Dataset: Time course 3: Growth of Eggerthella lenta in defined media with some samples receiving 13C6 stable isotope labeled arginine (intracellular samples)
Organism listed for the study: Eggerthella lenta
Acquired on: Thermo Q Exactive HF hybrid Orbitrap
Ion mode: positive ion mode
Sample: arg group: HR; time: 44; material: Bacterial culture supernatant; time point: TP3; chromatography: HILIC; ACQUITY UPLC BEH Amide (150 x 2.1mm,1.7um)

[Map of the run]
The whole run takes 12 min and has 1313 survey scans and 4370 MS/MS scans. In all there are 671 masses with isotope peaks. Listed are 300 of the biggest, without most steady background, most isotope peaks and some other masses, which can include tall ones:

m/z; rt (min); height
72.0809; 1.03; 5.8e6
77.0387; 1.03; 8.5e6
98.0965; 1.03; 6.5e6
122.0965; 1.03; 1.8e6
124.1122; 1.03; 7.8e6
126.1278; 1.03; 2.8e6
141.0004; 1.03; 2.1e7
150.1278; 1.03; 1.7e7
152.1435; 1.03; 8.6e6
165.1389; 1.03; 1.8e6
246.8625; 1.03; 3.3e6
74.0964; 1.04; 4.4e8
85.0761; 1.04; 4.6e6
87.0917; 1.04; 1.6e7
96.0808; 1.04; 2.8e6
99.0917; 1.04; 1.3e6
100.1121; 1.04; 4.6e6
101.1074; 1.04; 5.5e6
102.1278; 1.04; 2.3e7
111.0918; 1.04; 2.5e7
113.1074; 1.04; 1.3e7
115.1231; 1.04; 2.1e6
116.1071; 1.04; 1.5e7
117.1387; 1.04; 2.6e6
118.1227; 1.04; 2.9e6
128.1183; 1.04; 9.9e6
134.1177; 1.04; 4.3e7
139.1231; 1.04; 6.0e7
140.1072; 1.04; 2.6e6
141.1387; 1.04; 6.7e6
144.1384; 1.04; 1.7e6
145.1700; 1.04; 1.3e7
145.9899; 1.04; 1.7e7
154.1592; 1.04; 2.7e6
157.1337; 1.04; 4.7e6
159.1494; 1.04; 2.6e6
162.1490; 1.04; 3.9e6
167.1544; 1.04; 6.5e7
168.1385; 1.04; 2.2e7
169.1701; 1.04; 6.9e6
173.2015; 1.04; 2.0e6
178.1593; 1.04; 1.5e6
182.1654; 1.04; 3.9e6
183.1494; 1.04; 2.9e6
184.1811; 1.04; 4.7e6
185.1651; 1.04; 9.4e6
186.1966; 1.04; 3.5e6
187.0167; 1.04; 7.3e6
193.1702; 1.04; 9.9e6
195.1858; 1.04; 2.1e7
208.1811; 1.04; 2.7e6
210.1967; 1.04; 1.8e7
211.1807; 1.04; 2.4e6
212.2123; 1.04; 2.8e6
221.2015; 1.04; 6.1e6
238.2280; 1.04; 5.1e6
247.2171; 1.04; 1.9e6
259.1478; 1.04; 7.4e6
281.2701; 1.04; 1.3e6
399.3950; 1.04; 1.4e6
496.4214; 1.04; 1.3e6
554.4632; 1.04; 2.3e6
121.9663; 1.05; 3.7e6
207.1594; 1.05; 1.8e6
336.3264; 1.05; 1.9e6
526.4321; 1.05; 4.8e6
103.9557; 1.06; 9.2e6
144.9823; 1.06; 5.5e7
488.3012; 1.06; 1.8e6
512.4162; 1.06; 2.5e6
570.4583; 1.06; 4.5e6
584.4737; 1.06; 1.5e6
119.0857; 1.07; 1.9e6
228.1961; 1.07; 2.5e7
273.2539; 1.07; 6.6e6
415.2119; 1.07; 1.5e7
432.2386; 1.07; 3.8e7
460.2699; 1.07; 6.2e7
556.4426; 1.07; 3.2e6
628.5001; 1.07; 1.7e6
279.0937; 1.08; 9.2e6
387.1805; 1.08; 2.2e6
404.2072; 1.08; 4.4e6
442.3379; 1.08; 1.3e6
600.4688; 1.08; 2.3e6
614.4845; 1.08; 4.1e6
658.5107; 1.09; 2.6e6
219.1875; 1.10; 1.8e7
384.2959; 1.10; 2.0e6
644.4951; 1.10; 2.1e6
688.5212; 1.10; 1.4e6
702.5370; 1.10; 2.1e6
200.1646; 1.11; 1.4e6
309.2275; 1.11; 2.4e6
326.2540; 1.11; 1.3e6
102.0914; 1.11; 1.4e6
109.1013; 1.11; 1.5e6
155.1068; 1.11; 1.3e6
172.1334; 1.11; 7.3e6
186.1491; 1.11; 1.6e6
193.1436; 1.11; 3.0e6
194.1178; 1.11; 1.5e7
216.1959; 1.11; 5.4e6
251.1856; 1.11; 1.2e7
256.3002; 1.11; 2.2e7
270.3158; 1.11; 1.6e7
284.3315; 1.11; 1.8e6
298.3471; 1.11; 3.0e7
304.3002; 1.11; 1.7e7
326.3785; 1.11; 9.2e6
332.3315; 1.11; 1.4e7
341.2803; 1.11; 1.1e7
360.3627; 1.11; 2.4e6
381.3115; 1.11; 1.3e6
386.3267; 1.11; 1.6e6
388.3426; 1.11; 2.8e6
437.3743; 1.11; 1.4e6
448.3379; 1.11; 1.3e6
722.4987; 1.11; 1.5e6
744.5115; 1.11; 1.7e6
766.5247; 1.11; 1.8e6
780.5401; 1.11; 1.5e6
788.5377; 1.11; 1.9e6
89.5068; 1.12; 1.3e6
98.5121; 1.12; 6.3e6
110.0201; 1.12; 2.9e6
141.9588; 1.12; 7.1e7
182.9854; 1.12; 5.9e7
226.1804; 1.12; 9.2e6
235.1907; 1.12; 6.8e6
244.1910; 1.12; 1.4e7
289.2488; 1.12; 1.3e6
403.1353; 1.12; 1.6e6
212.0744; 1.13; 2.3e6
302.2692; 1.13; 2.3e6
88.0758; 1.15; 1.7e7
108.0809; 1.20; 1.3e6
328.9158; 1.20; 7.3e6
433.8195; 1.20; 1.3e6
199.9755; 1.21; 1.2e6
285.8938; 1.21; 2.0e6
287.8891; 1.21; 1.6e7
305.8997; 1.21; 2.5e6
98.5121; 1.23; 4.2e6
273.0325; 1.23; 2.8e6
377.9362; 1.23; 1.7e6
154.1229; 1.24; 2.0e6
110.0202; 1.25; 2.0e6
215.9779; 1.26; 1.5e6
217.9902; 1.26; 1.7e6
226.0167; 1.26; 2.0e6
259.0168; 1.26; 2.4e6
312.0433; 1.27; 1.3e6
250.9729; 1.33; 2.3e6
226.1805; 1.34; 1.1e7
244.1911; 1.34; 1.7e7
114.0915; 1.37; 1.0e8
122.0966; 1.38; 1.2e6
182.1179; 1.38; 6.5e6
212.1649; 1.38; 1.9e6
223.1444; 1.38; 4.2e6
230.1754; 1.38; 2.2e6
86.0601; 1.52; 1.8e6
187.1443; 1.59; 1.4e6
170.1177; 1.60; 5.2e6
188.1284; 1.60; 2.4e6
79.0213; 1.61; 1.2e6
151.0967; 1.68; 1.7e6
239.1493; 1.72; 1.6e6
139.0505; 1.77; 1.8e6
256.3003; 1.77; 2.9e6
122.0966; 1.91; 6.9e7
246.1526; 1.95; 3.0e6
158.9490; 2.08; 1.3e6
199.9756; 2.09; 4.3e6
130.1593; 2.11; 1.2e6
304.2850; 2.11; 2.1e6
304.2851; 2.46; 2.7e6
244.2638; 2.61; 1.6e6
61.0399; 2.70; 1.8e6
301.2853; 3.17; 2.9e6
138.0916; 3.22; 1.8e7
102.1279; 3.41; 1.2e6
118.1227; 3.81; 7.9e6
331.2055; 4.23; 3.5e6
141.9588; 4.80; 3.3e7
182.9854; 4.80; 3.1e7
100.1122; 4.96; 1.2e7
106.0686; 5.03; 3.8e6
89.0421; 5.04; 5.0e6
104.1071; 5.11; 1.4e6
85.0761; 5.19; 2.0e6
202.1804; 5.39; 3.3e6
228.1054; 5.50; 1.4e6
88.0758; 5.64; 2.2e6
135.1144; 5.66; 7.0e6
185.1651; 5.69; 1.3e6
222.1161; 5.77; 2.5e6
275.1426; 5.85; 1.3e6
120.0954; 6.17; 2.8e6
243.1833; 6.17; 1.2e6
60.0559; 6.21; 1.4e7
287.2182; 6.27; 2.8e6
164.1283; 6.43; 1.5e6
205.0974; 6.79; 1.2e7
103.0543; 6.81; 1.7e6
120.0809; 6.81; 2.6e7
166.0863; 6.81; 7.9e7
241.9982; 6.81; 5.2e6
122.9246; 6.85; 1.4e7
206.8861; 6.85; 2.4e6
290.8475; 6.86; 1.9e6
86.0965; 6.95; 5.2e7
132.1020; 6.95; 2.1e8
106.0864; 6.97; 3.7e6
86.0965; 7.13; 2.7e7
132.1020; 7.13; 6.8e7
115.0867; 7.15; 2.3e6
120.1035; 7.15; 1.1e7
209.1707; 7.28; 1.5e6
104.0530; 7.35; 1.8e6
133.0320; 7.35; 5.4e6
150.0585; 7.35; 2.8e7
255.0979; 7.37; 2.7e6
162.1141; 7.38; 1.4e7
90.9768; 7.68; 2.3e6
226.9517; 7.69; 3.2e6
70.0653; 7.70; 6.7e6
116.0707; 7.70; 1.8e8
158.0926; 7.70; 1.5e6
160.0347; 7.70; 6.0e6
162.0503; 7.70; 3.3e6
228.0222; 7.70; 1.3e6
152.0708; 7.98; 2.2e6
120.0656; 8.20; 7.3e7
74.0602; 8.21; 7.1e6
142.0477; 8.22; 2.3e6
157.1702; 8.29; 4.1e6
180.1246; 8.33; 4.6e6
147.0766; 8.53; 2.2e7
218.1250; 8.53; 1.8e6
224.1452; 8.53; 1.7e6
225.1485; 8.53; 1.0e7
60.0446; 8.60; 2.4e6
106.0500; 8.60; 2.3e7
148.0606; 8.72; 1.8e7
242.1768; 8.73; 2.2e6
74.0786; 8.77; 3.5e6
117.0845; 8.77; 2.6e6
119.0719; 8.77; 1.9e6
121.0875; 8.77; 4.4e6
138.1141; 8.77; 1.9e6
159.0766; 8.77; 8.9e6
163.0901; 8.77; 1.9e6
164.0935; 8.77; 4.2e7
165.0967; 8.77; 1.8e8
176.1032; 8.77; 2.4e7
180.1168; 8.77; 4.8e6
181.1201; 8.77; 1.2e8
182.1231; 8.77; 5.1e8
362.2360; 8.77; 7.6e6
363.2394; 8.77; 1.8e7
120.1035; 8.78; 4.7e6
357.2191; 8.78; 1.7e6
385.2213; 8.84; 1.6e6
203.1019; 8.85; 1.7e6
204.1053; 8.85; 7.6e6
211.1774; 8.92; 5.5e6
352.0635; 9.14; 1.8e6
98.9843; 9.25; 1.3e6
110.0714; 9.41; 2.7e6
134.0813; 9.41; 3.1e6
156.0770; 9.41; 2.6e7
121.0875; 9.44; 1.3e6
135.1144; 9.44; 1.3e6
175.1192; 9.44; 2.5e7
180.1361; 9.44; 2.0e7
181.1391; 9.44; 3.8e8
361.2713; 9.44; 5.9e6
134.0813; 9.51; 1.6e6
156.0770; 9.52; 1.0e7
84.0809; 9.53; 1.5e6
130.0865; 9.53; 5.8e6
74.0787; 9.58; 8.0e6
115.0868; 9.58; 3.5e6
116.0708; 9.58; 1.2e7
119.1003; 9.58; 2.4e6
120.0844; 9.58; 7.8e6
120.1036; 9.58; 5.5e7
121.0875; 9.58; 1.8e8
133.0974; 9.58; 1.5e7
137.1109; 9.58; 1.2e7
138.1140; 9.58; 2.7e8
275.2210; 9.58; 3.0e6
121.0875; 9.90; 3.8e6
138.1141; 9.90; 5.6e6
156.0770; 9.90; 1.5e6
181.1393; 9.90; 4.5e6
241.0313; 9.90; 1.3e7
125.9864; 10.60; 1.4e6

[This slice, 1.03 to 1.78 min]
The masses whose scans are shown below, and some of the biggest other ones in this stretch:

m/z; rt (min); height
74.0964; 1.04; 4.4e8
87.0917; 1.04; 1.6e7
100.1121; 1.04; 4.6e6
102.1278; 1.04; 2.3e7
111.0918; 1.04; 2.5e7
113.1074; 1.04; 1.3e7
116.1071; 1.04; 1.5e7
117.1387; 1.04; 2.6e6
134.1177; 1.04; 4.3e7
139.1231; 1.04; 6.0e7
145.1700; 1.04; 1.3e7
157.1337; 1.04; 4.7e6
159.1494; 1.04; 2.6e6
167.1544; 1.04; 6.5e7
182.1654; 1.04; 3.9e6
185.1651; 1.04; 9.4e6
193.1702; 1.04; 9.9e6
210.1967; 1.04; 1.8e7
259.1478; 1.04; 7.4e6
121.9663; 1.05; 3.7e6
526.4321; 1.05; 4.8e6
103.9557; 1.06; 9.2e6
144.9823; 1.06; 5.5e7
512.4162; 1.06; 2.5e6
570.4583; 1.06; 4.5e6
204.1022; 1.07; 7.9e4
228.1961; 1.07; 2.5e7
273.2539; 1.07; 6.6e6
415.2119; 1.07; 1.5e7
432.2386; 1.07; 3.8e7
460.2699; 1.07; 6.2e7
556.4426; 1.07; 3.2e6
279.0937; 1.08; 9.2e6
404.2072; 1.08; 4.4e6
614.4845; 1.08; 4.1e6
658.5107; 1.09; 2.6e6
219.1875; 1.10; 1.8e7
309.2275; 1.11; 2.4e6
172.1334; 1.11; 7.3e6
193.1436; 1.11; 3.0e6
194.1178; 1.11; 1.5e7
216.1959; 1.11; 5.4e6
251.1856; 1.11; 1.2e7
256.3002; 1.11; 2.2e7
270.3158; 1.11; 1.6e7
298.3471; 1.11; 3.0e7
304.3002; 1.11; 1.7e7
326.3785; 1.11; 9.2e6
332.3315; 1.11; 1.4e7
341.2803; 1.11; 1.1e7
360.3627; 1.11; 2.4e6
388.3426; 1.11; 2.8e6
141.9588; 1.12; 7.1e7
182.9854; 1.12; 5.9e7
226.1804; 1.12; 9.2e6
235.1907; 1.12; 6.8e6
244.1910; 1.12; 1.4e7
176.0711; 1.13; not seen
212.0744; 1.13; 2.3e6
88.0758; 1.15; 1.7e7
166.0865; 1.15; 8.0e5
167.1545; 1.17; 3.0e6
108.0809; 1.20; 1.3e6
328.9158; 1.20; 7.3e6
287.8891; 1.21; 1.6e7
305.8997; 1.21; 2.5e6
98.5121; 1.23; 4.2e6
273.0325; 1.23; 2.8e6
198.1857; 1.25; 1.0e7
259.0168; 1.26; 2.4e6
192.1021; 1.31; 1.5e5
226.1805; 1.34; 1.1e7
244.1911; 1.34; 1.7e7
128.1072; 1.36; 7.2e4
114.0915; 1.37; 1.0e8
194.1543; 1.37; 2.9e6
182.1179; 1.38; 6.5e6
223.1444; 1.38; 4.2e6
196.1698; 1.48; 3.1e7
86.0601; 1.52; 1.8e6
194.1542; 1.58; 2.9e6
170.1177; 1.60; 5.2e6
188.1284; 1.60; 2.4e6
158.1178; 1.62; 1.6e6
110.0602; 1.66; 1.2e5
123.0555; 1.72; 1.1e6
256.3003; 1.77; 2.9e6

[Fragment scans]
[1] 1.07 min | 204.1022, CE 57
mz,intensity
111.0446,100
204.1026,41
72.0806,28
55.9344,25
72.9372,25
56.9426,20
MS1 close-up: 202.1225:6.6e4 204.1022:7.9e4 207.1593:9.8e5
The ion is C12H14NO2+.
Peak formulas, by exact mass:
204.1026 precursor
111.0446 C6H7O2+ loss of C6H7N
72.0806 C4H10N+

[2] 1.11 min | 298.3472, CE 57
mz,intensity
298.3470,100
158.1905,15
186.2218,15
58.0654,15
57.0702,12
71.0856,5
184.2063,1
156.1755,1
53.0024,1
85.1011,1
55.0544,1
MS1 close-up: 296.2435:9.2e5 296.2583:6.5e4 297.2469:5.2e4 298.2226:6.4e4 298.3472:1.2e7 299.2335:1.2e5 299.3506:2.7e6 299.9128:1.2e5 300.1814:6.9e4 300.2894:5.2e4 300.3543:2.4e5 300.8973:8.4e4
The ion is C20H44N+. Class: Organonitrogen compounds.
Peak formulas, by exact mass:
298.3470 precursor
186.2218 C12H28N+
184.2063 C12H26N+
158.1905 C10H24N+
156.1755 C10H22N+
85.1011 C6H13+
71.0856 C5H11+
58.0654 C3H8N+
57.0702 C4H9+
55.0544 C4H7+

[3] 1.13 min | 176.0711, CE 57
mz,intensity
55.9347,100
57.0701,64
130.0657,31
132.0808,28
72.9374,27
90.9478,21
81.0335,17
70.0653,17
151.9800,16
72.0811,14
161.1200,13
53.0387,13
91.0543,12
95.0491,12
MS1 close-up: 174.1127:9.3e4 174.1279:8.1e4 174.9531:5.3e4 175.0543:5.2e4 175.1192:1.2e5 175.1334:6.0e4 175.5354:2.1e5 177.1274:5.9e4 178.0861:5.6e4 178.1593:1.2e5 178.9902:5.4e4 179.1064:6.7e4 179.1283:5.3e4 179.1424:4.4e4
Ion C10H10NO2+, likely [M+H]+ of C10H9NO2; structure open.

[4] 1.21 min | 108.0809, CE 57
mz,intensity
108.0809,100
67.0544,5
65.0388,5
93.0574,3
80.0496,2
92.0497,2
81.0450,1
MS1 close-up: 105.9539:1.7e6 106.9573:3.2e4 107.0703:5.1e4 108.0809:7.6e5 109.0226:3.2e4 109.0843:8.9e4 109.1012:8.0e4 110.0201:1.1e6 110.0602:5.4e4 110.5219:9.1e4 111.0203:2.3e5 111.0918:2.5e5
The ion is C7H10N+. Class: Pyridines and derivatives.
Peak formulas, by exact mass:
108.0809 precursor
93.0574 C6H7N+•
92.0497 C6H6N+ loss of CH4
80.0496 C5H6N+ loss of C2H4
67.0544 C5H7+ loss of C2H3N
65.0388 C5H5+ loss of C2H5N

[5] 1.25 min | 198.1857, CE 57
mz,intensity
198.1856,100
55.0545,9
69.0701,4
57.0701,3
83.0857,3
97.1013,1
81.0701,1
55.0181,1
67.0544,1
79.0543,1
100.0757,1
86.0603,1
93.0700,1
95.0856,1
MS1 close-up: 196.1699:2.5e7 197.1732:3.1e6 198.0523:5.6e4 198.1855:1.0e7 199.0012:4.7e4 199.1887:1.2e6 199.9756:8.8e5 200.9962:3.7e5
The ion is C12H24NO+.
Peak formulas, by exact mass:
198.1856 precursor
100.0757 C5H10NO+ loss of C7H14
97.1013 C7H13+
95.0856 C7H11+
93.0700 C7H9+
86.0603 C4H8NO+
83.0857 C6H11+
81.0701 C6H9+
79.0543 C6H7+
69.0701 C5H9+
67.0544 C5H7+
57.0701 C4H9+
55.0545 C4H7+
55.0181 C3H3O+

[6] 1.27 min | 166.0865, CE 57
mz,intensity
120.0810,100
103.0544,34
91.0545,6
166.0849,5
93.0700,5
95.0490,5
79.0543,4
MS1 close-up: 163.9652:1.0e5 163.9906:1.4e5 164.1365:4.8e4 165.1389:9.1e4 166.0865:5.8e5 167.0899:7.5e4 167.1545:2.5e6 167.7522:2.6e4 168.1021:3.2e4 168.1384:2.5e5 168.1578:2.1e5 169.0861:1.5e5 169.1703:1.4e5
Neutral formula C9H11NO2 ([M+H]+); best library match Phenylalanine, SMILES NC(Cc1ccccc1)C(=O)O. Belongs to Organic acids and derivatives / Carboxylic acids and derivatives.
Peak formulas, by exact mass:
166.0849 precursor
120.0810 C8H10N+ phenylalanine immonium
103.0544 C8H7+ loss of CH5NO2
95.0490 C6H7O+ loss of C3H5NO
93.0700 C7H9+ loss of C2H3NO2
91.0545 C7H7+ benzyl/tropylium
79.0543 C6H7+ loss of C3H5NO2

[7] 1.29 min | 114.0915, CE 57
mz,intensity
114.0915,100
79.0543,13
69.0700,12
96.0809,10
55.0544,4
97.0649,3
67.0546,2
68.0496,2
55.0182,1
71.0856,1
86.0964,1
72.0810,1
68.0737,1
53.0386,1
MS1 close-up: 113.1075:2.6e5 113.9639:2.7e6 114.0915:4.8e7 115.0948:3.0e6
The ion is C6H12NO+.
Peak formulas, by exact mass:
114.0915 precursor
97.0649 C6H9O+ loss of NH3
96.0809 C6H10N+ loss of H2O
86.0964 C5H12N+ loss of CO
79.0543 C6H7+ loss of H2O + NH3
72.0810 C4H10N+ loss of C2H2O
71.0856 C5H11+ loss of HNCO
69.0700 C5H9+ loss of CH3NO
68.0496 C4H6N+ loss of C2H6O
67.0546 C5H7+ loss of CH5NO
55.0544 C4H7+ loss of C2H5NO
55.0182 C3H3O+ loss of C3H9N
53.0386 C4H5+ loss of C2H7NO

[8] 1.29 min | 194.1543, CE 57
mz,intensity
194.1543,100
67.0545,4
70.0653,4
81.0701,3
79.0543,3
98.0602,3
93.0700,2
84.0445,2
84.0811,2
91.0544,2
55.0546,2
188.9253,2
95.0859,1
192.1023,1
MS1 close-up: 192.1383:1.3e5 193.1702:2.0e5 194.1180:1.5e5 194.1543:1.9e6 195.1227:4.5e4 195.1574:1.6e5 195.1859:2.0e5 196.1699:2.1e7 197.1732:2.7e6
Ion C12H20NO+, likely [M+H]+ of C12H19NO; structure open.
Peak formulas, by exact mass:
194.1543 precursor
98.0602 C5H8NO+ loss of C7H12
95.0859 C7H11+ loss of C5H9NO
93.0700 C7H9+
91.0544 C7H7+
84.0811 C5H10N+
84.0445 C4H6NO+
81.0701 C6H9+
79.0543 C6H7+
70.0653 C4H8N+
67.0545 C5H7+
55.0546 C4H7+
Chance of each structure for C12H19NO [M+H]+:
1-azatricyclo[7.3.1.05,13]tridecan-2-one, O=C1CCC2CCCC3CCCN1C32: 0.15
4-methyl-9-azatricyclo[7.3.0.03,5]dodecan-8-one, CC1C2CCC(=O)N3CCCC3CC12: 0.06
C=CCC1CCCC(=O)N2CCCC12: 0.05
not listed: 0.74

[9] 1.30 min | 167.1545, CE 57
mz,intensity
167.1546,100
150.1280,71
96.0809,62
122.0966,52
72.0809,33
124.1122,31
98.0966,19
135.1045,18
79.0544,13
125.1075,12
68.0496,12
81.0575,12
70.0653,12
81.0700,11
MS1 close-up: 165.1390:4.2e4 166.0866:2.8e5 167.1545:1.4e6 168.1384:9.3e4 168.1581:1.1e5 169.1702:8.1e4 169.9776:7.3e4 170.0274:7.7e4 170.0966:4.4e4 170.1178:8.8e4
The ion is C10H19N2+. Class: Organonitrogen compounds.
Peak formulas, by exact mass:
167.1546 precursor
150.1280 C10H16N+ loss of NH3
135.1045 C9H13N+•
125.1075 C7H13N2+ loss of C3H6
124.1122 C8H14N+ loss of C2H5N
122.0966 C8H12N+ loss of C2H7N
98.0966 C6H12N+ loss of C4H7N
96.0809 C6H10N+ loss of C4H9N
81.0700 C6H9+ loss of C4H10N2
79.0544 C6H7+ loss of C4H12N2
72.0809 C4H10N+ loss of C6H9N
70.0653 C4H8N+ loss of C6H11N
68.0496 C4H6N+ loss of C6H13N

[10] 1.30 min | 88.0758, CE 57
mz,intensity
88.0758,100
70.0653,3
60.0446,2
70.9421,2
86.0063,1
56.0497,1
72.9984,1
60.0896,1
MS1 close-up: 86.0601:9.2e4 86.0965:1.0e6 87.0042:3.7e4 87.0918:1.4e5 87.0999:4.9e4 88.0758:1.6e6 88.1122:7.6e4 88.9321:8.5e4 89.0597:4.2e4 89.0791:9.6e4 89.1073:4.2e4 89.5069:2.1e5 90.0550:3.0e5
Ion C4H10NO+, likely [M+H]+ of C4H9NO; structure open.
Peak formulas, by exact mass:
88.0758 precursor
70.0653 C4H8N+ loss of H2O
60.0446 C2H6NO+ loss of C2H4
56.0497 C3H6N+ loss of CH4O
Chance of each structure for C4H9NO [M+H]+:
butanal oxime, CCCC=NO: 0.17
Butyramide, CCCC(N)=O: 0.05
N-butan-2-ylidenehydroxylamine, CCC(C)=NO: 0.04
not listed: 0.74

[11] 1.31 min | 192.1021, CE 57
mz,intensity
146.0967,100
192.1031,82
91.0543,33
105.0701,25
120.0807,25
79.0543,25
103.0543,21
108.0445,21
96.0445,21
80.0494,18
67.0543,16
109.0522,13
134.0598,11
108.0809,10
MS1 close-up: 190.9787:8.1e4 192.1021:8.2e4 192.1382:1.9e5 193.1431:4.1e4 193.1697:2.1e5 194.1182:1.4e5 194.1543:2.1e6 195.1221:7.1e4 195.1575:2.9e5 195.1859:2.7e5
The ion is C11H14NO2+.
Peak formulas, by exact mass:
192.1031 precursor
146.0967 C10H12N+ loss of CH2O2
134.0598 C8H8NO+ loss of C3H6O
120.0807 C8H10N+ loss of C3H4O2
109.0522 C6H7NO+•
108.0809 C7H10N+ loss of C4H4O2
108.0445 C6H6NO+ loss of C5H8O
105.0701 C8H9+ loss of C3H5NO2
103.0543 C8H7+ loss of C3H7NO2
96.0445 C5H6NO+ loss of C6H8O
91.0543 C7H7+
80.0494 C5H6N+
79.0543 C6H7+
67.0543 C5H7+

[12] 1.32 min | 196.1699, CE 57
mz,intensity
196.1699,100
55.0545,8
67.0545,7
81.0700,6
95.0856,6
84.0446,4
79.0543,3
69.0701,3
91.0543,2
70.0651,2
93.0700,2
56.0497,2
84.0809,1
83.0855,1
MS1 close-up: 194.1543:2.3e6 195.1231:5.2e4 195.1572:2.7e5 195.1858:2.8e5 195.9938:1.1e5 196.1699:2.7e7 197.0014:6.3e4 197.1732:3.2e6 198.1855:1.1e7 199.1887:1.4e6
Ion C12H22NO+, likely [M+H]+ of C12H21NO; structure open.
Peak formulas, by exact mass:
196.1699 precursor
95.0856 C7H11+
93.0700 C7H9+
91.0543 C7H7+
84.0809 C5H10N+
84.0446 C4H6NO+
83.0855 C6H11+
81.0700 C6H9+
79.0543 C6H7+
70.0651 C4H8N+
69.0701 C5H9+
67.0545 C5H7+
56.0497 C3H6N+
55.0545 C4H7+
Chance of each structure for C12H21NO [M+H]+:
5-[(E)-oct-1-enyl]pyrrolidin-2-one, CCCCCCC=CC1CCC(=O)N1: 0.16
not listed: 0.84

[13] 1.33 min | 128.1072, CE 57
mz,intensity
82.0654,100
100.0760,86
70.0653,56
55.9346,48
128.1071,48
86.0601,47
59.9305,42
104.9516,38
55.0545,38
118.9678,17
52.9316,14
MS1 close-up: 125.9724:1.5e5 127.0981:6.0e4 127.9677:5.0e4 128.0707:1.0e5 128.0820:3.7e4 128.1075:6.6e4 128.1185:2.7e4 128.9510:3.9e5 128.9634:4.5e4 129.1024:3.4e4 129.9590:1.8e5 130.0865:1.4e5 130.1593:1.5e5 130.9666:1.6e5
The ion is C7H14NO+.
Peak formulas, by exact mass:
128.1071 precursor
100.0760 C5H10NO+ loss of C2H4
86.0601 C4H8NO+ loss of C3H6
82.0654 C5H8N+ loss of C2H6O
70.0653 C4H8N+ loss of C3H6O
55.0545 C4H7+ loss of C3H7NO

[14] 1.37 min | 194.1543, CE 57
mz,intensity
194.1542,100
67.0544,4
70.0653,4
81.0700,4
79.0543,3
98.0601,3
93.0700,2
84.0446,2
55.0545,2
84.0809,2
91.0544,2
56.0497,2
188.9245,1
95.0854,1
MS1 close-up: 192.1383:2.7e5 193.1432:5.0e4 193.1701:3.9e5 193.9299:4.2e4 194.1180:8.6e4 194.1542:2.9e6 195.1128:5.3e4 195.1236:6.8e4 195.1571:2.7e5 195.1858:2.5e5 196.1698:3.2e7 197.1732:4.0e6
Ion C12H20NO+, likely [M+H]+ of C12H19NO; structure open.
Peak formulas, by exact mass:
194.1542 precursor
98.0601 C5H8NO+ loss of C7H12
95.0854 C7H11+ loss of C5H9NO
93.0700 C7H9+
91.0544 C7H7+
84.0809 C5H10N+
84.0446 C4H6NO+
81.0700 C6H9+
79.0543 C6H7+
70.0653 C4H8N+
67.0544 C5H7+
56.0497 C3H6N+
55.0545 C4H7+
Chance of each structure for C12H19NO [M+H]+:
1-azatricyclo[7.3.1.05,13]tridecan-2-one, O=C1CCC2CCCC3CCCN1C32: 0.15
4-methyl-9-azatricyclo[7.3.0.03,5]dodecan-8-one, CC1C2CCC(=O)N3CCCC3CC12: 0.06
C=CCC1CCCC(=O)N2CCCC12: 0.05
not listed: 0.74

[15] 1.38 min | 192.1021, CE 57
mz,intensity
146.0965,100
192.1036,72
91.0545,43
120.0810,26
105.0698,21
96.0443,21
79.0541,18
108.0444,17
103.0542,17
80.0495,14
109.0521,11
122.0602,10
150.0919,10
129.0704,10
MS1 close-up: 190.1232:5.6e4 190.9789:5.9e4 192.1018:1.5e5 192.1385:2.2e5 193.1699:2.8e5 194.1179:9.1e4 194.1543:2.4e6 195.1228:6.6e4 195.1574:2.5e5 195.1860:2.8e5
The ion is C11H14NO2+.
Peak formulas, by exact mass:
192.1036 precursor
150.0919 C9H12NO+ loss of C2H2O
146.0965 C10H12N+ loss of CH2O2
129.0704 C10H9+ loss of CH5NO2
122.0602 C7H8NO+ loss of C4H6O
120.0810 C8H10N+ loss of C3H4O2
109.0521 C6H7NO+•
108.0444 C6H6NO+ loss of C5H8O
105.0698 C8H9+ loss of C3H5NO2
103.0542 C8H7+ loss of C3H7NO2
96.0443 C5H6NO+ loss of C6H8O
91.0545 C7H7+
80.0495 C5H6N+
79.0541 C6H7+

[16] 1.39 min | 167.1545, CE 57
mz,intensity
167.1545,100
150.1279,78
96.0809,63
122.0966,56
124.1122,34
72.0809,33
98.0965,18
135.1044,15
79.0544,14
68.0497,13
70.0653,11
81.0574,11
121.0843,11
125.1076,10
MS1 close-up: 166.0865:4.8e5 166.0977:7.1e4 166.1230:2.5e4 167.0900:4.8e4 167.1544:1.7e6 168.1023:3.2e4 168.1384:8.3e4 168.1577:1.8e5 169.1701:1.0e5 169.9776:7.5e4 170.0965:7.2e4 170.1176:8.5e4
The ion is C10H19N2+. Class: Organonitrogen compounds.
Peak formulas, by exact mass:
167.1545 precursor
150.1279 C10H16N+ loss of NH3
135.1044 C9H13N+•
125.1076 C7H13N2+ loss of C3H6
124.1122 C8H14N+ loss of C2H5N
122.0966 C8H12N+ loss of C2H7N
98.0965 C6H12N+ loss of C4H7N
96.0809 C6H10N+ loss of C4H9N
79.0544 C6H7+ loss of C4H12N2
72.0809 C4H10N+ loss of C6H9N
70.0653 C4H8N+ loss of C6H11N
68.0497 C4H6N+ loss of C6H13N

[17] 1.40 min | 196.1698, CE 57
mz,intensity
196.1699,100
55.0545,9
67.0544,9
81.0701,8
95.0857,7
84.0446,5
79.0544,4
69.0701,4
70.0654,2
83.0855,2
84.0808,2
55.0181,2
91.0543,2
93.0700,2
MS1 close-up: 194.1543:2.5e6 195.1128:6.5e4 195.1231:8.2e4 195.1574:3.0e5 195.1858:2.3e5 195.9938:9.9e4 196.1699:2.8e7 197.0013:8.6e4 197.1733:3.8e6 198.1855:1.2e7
Ion C12H22NO+, likely [M+H]+ of C12H21NO; structure open.
Peak formulas, by exact mass:
196.1699 precursor
95.0857 C7H11+
93.0700 C7H9+
91.0543 C7H7+
84.0808 C5H10N+
84.0446 C4H6NO+
83.0855 C6H11+
81.0701 C6H9+
79.0544 C6H7+
70.0654 C4H8N+
69.0701 C5H9+
67.0544 C5H7+
55.0545 C4H7+
55.0181 C3H3O+
Chance of each structure for C12H21NO [M+H]+:
5-[(E)-oct-1-enyl]pyrrolidin-2-one, CCCCCCC=CC1CCC(=O)N1: 0.16
not listed: 0.84

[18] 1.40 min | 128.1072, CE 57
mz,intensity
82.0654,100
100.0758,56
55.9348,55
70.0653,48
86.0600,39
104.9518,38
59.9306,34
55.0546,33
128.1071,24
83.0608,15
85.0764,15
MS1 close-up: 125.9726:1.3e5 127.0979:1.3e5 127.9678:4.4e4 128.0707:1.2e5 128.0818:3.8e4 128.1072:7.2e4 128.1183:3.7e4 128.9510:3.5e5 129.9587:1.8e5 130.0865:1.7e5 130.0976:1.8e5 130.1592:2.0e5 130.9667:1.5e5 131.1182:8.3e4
The ion is C7H14NO+.
Peak formulas, by exact mass:
128.1071 precursor
100.0758 C5H10NO+ loss of C2H4
86.0600 C4H8NO+ loss of C3H6
82.0654 C5H8N+ loss of C2H6O
70.0653 C4H8N+ loss of C3H6O
55.0546 C4H7+ loss of C3H7NO

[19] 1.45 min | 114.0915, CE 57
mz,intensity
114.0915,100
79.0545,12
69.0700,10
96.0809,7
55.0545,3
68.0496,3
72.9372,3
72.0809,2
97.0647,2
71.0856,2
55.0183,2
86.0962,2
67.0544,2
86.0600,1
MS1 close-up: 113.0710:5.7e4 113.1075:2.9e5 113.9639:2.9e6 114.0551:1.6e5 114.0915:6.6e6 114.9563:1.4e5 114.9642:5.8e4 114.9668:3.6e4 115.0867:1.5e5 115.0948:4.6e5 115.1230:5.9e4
The ion is C6H12NO+.
Peak formulas, by exact mass:
114.0915 precursor
97.0647 C6H9O+ loss of NH3
96.0809 C6H10N+ loss of H2O
86.0962 C5H12N+ loss of CO
86.0600 C4H8NO+ loss of C2H4
79.0545 C6H7+ loss of H2O + NH3
72.0809 C4H10N+ loss of C2H2O
71.0856 C5H11+ loss of HNCO
69.0700 C5H9+ loss of CH3NO
68.0496 C4H6N+ loss of C2H6O
67.0544 C5H7+ loss of CH5NO
55.0545 C4H7+ loss of C2H5NO
55.0183 C3H3O+ loss of C3H9N

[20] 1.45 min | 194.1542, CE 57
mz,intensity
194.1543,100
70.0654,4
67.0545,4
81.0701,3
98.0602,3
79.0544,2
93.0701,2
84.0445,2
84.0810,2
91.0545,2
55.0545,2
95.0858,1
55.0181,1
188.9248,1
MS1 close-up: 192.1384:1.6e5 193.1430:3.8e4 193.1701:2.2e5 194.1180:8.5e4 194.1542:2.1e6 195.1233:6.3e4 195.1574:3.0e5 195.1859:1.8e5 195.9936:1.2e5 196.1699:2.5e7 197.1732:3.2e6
Ion C12H20NO+, likely [M+H]+ of C12H19NO; structure open.
Peak formulas, by exact mass:
194.1543 precursor
98.0602 C5H8NO+ loss of C7H12
95.0858 C7H11+ loss of C5H9NO
93.0701 C7H9+
91.0545 C7H7+
84.0810 C5H10N+
84.0445 C4H6NO+
81.0701 C6H9+
79.0544 C6H7+
70.0654 C4H8N+
67.0545 C5H7+
55.0545 C4H7+
55.0181 C3H3O+
Chance of each structure for C12H19NO [M+H]+:
1-azatricyclo[7.3.1.05,13]tridecan-2-one, O=C1CCC2CCCC3CCCN1C32: 0.15
4-methyl-9-azatricyclo[7.3.0.03,5]dodecan-8-one, CC1C2CCC(=O)N3CCCC3CC12: 0.06
C=CCC1CCCC(=O)N2CCCC12: 0.05
not listed: 0.74

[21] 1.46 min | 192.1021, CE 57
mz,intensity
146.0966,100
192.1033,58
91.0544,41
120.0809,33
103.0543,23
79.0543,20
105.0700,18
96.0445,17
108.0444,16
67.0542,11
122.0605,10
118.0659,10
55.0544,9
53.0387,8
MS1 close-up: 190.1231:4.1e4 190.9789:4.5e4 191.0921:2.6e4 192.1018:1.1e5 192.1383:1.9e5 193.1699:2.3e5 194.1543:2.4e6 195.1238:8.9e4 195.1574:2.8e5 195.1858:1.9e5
The ion is C11H14NO2+.
Peak formulas, by exact mass:
192.1033 precursor
146.0966 C10H12N+ loss of CH2O2
122.0605 C7H8NO+ loss of C4H6O
120.0809 C8H10N+ loss of C3H4O2
118.0659 C8H8N+ loss of C3H6O2
108.0444 C6H6NO+ loss of C5H8O
105.0700 C8H9+ loss of C3H5NO2
103.0543 C8H7+ loss of C3H7NO2
96.0445 C5H6NO+ loss of C6H8O
91.0544 C7H7+
79.0543 C6H7+
67.0542 C5H7+
55.0544 C4H7+
53.0387 C4H5+

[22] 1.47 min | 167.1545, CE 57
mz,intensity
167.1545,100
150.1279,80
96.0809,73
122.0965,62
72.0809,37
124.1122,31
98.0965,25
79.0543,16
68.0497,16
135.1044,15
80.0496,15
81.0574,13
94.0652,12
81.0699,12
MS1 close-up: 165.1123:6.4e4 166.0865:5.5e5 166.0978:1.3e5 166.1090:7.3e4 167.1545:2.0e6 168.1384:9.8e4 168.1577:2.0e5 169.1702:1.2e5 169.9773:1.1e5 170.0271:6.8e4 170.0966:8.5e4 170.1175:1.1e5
The ion is C10H19N2+. Class: Organonitrogen compounds.
Peak formulas, by exact mass:
167.1545 precursor
150.1279 C10H16N+ loss of NH3
135.1044 C9H13N+•
124.1122 C8H14N+ loss of C2H5N
122.0965 C8H12N+ loss of C2H7N
98.0965 C6H12N+ loss of C4H7N
96.0809 C6H10N+ loss of C4H9N
94.0652 C6H8N+ loss of C4H11N
81.0699 C6H9+ loss of C4H10N2
80.0496 C5H6N+ loss of C5H13N
79.0543 C6H7+ loss of C4H12N2
72.0809 C4H10N+ loss of C6H9N
68.0497 C4H6N+ loss of C6H13N

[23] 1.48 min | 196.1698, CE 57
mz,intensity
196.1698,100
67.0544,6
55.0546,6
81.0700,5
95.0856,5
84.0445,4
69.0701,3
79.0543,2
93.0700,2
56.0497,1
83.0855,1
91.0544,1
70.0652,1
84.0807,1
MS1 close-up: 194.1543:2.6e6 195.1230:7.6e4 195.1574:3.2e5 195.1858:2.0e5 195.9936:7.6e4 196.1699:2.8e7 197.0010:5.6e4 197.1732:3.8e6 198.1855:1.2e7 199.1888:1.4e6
Ion C12H22NO+, likely [M+H]+ of C12H21NO; structure open.
Peak formulas, by exact mass:
196.1698 precursor
95.0856 C7H11+
93.0700 C7H9+
91.0544 C7H7+
84.0807 C5H10N+
84.0445 C4H6NO+
83.0855 C6H11+
81.0700 C6H9+
79.0543 C6H7+
70.0652 C4H8N+
69.0701 C5H9+
67.0544 C5H7+
56.0497 C3H6N+
55.0546 C4H7+
Chance of each structure for C12H21NO [M+H]+:
5-[(E)-oct-1-enyl]pyrrolidin-2-one, CCCCCCC=CC1CCC(=O)N1: 0.16
not listed: 0.84

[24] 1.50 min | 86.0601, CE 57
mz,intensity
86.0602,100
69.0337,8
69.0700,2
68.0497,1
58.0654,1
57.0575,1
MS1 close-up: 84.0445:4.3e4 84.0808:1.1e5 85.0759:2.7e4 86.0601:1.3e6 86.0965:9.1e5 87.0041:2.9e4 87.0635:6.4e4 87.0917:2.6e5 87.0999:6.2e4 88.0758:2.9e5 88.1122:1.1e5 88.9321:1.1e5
The ion is C4H8NO+.
Peak formulas, by exact mass:
86.0602 precursor
69.0337 C4H5O+ loss of NH3
68.0497 C4H6N+ loss of H2O
58.0654 C3H8N+ loss of CO

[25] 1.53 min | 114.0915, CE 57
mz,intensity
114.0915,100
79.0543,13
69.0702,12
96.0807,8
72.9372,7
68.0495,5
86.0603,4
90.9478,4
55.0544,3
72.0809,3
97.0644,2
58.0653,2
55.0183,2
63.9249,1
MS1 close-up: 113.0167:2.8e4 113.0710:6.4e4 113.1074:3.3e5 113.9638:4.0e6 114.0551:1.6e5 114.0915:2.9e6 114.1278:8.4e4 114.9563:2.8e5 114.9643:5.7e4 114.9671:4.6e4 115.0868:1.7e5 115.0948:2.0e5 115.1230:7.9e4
The ion is C6H12NO+.
Peak formulas, by exact mass:
114.0915 precursor
97.0644 C6H9O+ loss of NH3
96.0807 C6H10N+ loss of H2O
86.0603 C4H8NO+ loss of C2H4
79.0543 C6H7+ loss of H2O + NH3
72.0809 C4H10N+ loss of C2H2O
69.0702 C5H9+ loss of CH3NO
68.0495 C4H6N+ loss of C2H6O
58.0653 C3H8N+ loss of C3H4O
55.0544 C4H7+ loss of C2H5NO
55.0183 C3H3O+ loss of C3H9N

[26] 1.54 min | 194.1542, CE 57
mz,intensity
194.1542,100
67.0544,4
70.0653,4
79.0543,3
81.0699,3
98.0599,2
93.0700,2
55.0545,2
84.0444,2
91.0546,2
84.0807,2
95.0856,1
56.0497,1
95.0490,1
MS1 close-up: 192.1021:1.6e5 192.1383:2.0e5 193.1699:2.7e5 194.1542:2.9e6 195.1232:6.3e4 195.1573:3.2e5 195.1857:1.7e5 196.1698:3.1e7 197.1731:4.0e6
Ion C12H20NO+, likely [M+H]+ of C12H19NO; structure open.
Peak formulas, by exact mass:
194.1542 precursor
98.0599 C5H8NO+ loss of C7H12
95.0856 C7H11+ loss of C5H9NO
95.0490 C6H7O+ loss of C6H13N
93.0700 C7H9+
91.0546 C7H7+
84.0807 C5H10N+
84.0444 C4H6NO+
81.0699 C6H9+
79.0543 C6H7+
70.0653 C4H8N+
67.0544 C5H7+
56.0497 C3H6N+
55.0545 C4H7+
Chance of each structure for C12H19NO [M+H]+:
1-azatricyclo[7.3.1.05,13]tridecan-2-one, O=C1CCC2CCCC3CCCN1C32: 0.15
4-methyl-9-azatricyclo[7.3.0.03,5]dodecan-8-one, CC1C2CCC(=O)N3CCCC3CC12: 0.06
C=CCC1CCCC(=O)N2CCCC12: 0.05
not listed: 0.74

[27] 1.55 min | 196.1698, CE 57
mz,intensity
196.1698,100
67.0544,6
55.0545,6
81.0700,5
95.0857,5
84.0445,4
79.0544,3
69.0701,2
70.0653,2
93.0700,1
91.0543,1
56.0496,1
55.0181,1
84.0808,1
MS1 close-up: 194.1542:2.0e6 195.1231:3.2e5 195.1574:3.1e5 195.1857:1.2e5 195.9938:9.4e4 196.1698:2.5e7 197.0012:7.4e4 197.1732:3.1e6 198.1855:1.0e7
The ion is C12H22NO+.
Peak formulas, by exact mass:
196.1698 precursor
95.0857 C7H11+
93.0700 C7H9+
91.0543 C7H7+
84.0808 C5H10N+
84.0445 C4H6NO+
81.0700 C6H9+
79.0544 C6H7+
70.0653 C4H8N+
69.0701 C5H9+
67.0544 C5H7+
56.0496 C3H6N+
55.0545 C4H7+
55.0181 C3H3O+

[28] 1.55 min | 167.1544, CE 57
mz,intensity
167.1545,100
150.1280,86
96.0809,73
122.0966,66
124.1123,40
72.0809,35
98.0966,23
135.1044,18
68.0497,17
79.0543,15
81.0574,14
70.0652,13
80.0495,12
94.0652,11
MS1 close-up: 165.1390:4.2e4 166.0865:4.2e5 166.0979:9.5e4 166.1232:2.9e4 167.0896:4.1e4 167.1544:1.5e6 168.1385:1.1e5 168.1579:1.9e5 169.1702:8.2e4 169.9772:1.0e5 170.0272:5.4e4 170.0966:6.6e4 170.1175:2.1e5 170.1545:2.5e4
The ion is C10H19N2+. Class: Organonitrogen compounds.
Peak formulas, by exact mass:
167.1545 precursor
150.1280 C10H16N+ loss of NH3
135.1044 C9H13N+•
124.1123 C8H14N+ loss of C2H5N
122.0966 C8H12N+ loss of C2H7N
98.0966 C6H12N+ loss of C4H7N
96.0809 C6H10N+ loss of C4H9N
94.0652 C6H8N+ loss of C4H11N
80.0495 C5H6N+ loss of C5H13N
79.0543 C6H7+ loss of C4H12N2
72.0809 C4H10N+ loss of C6H9N
70.0652 C4H8N+ loss of C6H11N
68.0497 C4H6N+ loss of C6H13N

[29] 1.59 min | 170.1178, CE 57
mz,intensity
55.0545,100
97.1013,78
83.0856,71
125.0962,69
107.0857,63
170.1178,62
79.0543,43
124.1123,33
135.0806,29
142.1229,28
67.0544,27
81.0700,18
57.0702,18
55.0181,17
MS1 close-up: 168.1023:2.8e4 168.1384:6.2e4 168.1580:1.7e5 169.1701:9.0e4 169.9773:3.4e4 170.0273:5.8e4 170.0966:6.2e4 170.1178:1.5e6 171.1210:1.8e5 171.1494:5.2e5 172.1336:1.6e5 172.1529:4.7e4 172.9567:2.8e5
The ion is C9H16NO2+.
Peak formulas, by exact mass:
170.1178 precursor
142.1229 C8H16NO+ loss of CO
135.0806 C9H11O+ loss of H2O + NH3
125.0962 C8H13O+ loss of CH3NO
124.1123 C8H14N+ loss of CH2O2
107.0857 C8H11+ loss of CH5NO2
97.1013 C7H13+ loss of C2H3NO2
83.0856 C6H11+ loss of C3H5NO2
81.0700 C6H9+ loss of C3H7NO2
79.0543 C6H7+ loss of C3H9NO2
67.0544 C5H7+
57.0702 C4H9+
55.0545 C4H7+
55.0181 C3H3O+

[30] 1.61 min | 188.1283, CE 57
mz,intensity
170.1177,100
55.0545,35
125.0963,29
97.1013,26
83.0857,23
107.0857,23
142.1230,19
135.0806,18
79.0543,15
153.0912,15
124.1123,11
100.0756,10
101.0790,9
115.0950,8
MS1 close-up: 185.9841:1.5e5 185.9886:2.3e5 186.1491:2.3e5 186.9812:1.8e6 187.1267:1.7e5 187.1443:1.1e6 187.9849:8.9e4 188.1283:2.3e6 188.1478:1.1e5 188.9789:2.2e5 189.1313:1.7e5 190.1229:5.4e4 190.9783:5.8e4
Ion C9H18NO3+, likely [M+H]+ of C9H17NO3; structure open. Class: Fatty Acyls.
Peak formulas, by exact mass:
170.1177 C9H16NO2+ loss of H2O
153.0912 C9H13O2+ loss of H2O + NH3
142.1230 C8H16NO+ loss of CH2O2
135.0806 C9H11O+ loss of 2 H2O + NH3
125.0963 C8H13O+ loss of CH5NO2
124.1123 C8H14N+ loss of CH2O2 + H2O
107.0857 C8H11+
100.0756 C5H10NO+ loss of C4H8O2
97.1013 C7H13+ loss of C2H5NO3
83.0857 C6H11+
79.0543 C6H7+
55.0545 C4H7+
Chance of each structure for C9H17NO3 [M+H]+:
9-amino-9-oxononanoic acid, NC(=O)CCCCCCCC(=O)O: 0.41
not listed: 0.59

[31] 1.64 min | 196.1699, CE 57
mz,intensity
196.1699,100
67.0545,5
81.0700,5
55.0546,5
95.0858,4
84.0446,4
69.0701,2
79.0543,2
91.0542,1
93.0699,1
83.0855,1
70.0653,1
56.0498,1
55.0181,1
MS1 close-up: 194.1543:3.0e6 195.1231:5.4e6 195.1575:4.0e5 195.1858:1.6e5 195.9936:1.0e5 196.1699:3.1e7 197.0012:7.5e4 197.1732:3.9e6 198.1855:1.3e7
Ion C12H22NO+, likely [M+H]+ of C12H21NO; structure open.
Peak formulas, by exact mass:
196.1699 precursor
95.0858 C7H11+
93.0699 C7H9+
91.0542 C7H7+
84.0446 C4H6NO+
83.0855 C6H11+
81.0700 C6H9+
79.0543 C6H7+
70.0653 C4H8N+
69.0701 C5H9+
67.0545 C5H7+
56.0498 C3H6N+
55.0546 C4H7+
55.0181 C3H3O+
Chance of each structure for C12H21NO [M+H]+:
5-[(E)-oct-1-enyl]pyrrolidin-2-one, CCCCCCC=CC1CCC(=O)N1: 0.16
not listed: 0.84

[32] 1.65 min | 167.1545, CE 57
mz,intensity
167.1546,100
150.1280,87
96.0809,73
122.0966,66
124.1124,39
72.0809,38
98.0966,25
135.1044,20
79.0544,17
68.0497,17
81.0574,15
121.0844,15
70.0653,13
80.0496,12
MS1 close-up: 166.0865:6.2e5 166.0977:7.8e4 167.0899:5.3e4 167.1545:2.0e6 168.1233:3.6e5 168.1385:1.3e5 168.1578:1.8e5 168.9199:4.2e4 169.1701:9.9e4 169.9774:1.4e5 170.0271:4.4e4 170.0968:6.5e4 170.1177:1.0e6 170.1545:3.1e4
The ion is C10H19N2+. Class: Organonitrogen compounds.
Peak formulas, by exact mass:
167.1546 precursor
150.1280 C10H16N+ loss of NH3
135.1044 C9H13N+•
124.1124 C8H14N+ loss of C2H5N
122.0966 C8H12N+ loss of C2H7N
98.0966 C6H12N+ loss of C4H7N
96.0809 C6H10N+ loss of C4H9N
80.0496 C5H6N+ loss of C5H13N
79.0544 C6H7+ loss of C4H12N2
72.0809 C4H10N+ loss of C6H9N
70.0653 C4H8N+ loss of C6H11N
68.0497 C4H6N+ loss of C6H13N

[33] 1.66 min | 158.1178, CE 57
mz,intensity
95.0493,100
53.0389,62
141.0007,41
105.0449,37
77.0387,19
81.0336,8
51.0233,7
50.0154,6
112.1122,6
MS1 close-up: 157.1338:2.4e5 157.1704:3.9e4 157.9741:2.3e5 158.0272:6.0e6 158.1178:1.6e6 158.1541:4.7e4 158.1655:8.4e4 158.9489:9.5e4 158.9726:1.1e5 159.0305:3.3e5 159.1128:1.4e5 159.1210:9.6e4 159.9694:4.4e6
The ion is C8H16NO2+.
Peak formulas, by exact mass:
112.1122 C7H14N+ loss of CH2O2
95.0493 C6H7O+
81.0336 C5H5O+
77.0387 C6H5+
53.0389 C4H5+
51.0233 C4H3+

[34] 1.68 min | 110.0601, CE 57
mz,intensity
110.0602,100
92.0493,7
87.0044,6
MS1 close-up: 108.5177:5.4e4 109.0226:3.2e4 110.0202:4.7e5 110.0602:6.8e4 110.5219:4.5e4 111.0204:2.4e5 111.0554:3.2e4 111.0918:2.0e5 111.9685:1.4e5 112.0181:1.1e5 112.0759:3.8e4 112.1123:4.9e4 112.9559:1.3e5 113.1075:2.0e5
The ion is C6H8NO+.
Peak formulas, by exact mass:
110.0602 precursor
92.0493 C6H6N+ loss of H2O
Chance of each structure for C6H7NO [M+H]+:
2-aminophenol, Nc1ccccc1O: 0.06
3-pyridinemethanol, OCc1cccnc1: 0.06
not listed: 0.88

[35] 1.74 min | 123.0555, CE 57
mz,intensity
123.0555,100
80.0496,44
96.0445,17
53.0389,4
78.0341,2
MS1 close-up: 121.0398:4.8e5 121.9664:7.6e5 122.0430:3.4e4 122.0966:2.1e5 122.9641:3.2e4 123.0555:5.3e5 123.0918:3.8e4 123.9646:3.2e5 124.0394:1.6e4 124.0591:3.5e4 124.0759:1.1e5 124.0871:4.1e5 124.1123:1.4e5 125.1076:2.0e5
[M+H]+ of Nicotinamide (C6H6N2O); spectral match. NC(=O)c1cccnc1 Isomers are not excluded. Compound class: Pyridines and derivatives.
Peak formulas, by exact mass:
123.0555 precursor
96.0445 C5H6NO+ loss of HCN
80.0496 C5H6N+ loss of HNCO
78.0341 C5H4N+ loss of CH3NO
53.0389 C4H5+ loss of C2H2N2O

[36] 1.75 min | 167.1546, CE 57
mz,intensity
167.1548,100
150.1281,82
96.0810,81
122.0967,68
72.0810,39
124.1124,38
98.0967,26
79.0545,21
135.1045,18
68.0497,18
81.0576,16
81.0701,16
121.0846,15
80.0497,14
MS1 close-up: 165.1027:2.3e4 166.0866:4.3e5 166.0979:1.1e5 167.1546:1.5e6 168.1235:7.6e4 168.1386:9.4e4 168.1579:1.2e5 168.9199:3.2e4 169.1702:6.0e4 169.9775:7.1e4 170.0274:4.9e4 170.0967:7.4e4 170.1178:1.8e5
The ion is C10H19N2+. Class: Organonitrogen compounds.
Peak formulas, by exact mass:
167.1548 precursor
150.1281 C10H16N+ loss of NH3
135.1045 C9H13N+•
124.1124 C8H14N+ loss of C2H5N
122.0967 C8H12N+ loss of C2H7N
98.0967 C6H12N+ loss of C4H7N
96.0810 C6H10N+ loss of C4H9N
81.0701 C6H9+ loss of C4H10N2
80.0497 C5H6N+ loss of C5H13N
79.0545 C6H7+ loss of C4H12N2
72.0810 C4H10N+ loss of C6H9N
68.0497 C4H6N+ loss of C6H13N

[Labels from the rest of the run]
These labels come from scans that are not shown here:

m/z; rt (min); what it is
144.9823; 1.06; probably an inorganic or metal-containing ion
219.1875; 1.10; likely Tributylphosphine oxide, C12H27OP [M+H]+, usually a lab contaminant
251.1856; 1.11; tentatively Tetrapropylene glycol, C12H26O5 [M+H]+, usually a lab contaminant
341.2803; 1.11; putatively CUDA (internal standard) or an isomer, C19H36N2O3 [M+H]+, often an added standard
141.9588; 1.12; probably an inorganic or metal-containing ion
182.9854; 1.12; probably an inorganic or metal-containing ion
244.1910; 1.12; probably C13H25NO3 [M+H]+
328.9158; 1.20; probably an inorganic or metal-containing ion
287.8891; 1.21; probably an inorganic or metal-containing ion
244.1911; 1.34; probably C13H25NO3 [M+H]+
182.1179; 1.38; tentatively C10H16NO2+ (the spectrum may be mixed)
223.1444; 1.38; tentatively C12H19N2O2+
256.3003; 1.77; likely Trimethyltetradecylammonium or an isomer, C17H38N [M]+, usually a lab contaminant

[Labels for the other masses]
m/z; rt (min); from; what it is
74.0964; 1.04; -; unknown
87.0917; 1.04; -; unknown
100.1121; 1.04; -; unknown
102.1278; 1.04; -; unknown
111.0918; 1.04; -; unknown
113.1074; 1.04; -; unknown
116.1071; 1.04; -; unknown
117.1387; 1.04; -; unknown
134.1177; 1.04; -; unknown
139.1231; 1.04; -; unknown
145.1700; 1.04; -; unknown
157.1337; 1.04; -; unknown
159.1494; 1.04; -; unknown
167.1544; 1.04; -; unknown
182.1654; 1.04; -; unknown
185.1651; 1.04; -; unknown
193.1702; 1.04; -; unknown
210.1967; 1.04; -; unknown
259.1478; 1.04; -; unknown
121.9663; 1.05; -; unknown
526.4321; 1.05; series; likely a PEG-type polymer or detergent, in a series 44.026 Da apart in neutral mass
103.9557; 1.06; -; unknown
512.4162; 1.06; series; likely a PEG-type polymer or detergent, in a series 44.026 Da apart in neutral mass
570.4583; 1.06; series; likely a PEG-type polymer or detergent, in a series 44.026 Da apart in neutral mass
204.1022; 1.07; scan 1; C12H14NO2+
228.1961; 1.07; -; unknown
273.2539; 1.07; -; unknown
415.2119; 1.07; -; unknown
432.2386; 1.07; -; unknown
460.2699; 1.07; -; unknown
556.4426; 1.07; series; likely a PEG-type polymer or detergent, in a series 44.026 Da apart in neutral mass
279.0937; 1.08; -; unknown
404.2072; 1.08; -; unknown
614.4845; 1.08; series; likely a PEG-type polymer or detergent, in a series 44.026 Da apart in neutral mass
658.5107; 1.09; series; likely a PEG-type polymer or detergent, in a series 44.026 Da apart in neutral mass
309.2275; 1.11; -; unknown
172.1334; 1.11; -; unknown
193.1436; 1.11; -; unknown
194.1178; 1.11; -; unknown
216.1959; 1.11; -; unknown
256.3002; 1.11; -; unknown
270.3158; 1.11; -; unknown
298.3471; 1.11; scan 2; C20H44N+
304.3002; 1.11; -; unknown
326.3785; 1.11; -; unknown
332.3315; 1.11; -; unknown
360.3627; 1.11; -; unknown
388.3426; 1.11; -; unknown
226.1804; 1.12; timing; probably [M+H-H2O]+ of the molecule that gives 244.1910 (C13H25NO3)
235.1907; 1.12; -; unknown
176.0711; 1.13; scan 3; probably C10H9NO2 [M+H]+ (not in the survey scan, so doubtful)
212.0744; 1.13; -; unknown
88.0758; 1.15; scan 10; probably C4H9NO [M+H]+
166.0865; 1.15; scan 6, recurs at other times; putatively Phenylalanine, C9H11NO2 [M+H]+ (perhaps background, or a peak's tail)
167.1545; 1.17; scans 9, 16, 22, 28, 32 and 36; C10H19N2+
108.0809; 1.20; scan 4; C7H10N+
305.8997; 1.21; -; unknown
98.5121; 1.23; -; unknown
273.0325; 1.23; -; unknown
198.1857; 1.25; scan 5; C12H24NO+
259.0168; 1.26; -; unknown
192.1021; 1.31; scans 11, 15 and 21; C11H14NO2+
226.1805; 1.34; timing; probably [M+H-H2O]+ of the molecule that gives 244.1911 (C13H25NO3)
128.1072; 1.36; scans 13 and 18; C7H14NO+
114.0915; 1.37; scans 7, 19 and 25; C6H12NO+
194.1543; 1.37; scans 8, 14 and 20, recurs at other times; probably C12H19NO [M+H]+ (perhaps background, or a peak's tail)
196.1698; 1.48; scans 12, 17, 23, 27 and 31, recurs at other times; probably C12H21NO [M+H]+ (perhaps background, or a peak's tail)
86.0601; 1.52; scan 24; C4H8NO+
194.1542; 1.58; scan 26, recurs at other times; probably C12H19NO [M+H]+ (perhaps background, or a peak's tail)
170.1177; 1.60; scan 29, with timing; probably [M+H-H2O]+ of the molecule that gives 188.1284 (C9H17NO3)
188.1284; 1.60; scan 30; probably C9H17NO3 [M+H]+
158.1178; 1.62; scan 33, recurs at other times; C8H16NO2+ (perhaps background, or a peak's tail)
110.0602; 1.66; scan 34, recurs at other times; C6H8NO+ (perhaps background, or a peak's tail)
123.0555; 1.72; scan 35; putatively Nicotinamide, C6H6N2O [M+H]+

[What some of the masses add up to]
- At 1.12 min, 2 masses probably come from one molecule, C13H25NO3: 244.1910 [M+H]+ and 226.1804 [M+H-H2O]+.
- At 1.34 min, 2 masses probably come from one molecule, C13H25NO3: 244.1911 [M+H]+ and 226.1805 [M+H-H2O]+.
- At 1.60 min, 2 masses probably come from one molecule, C9H17NO3: 188.1284 [M+H]+ and 170.1177 [M+H-H2O]+.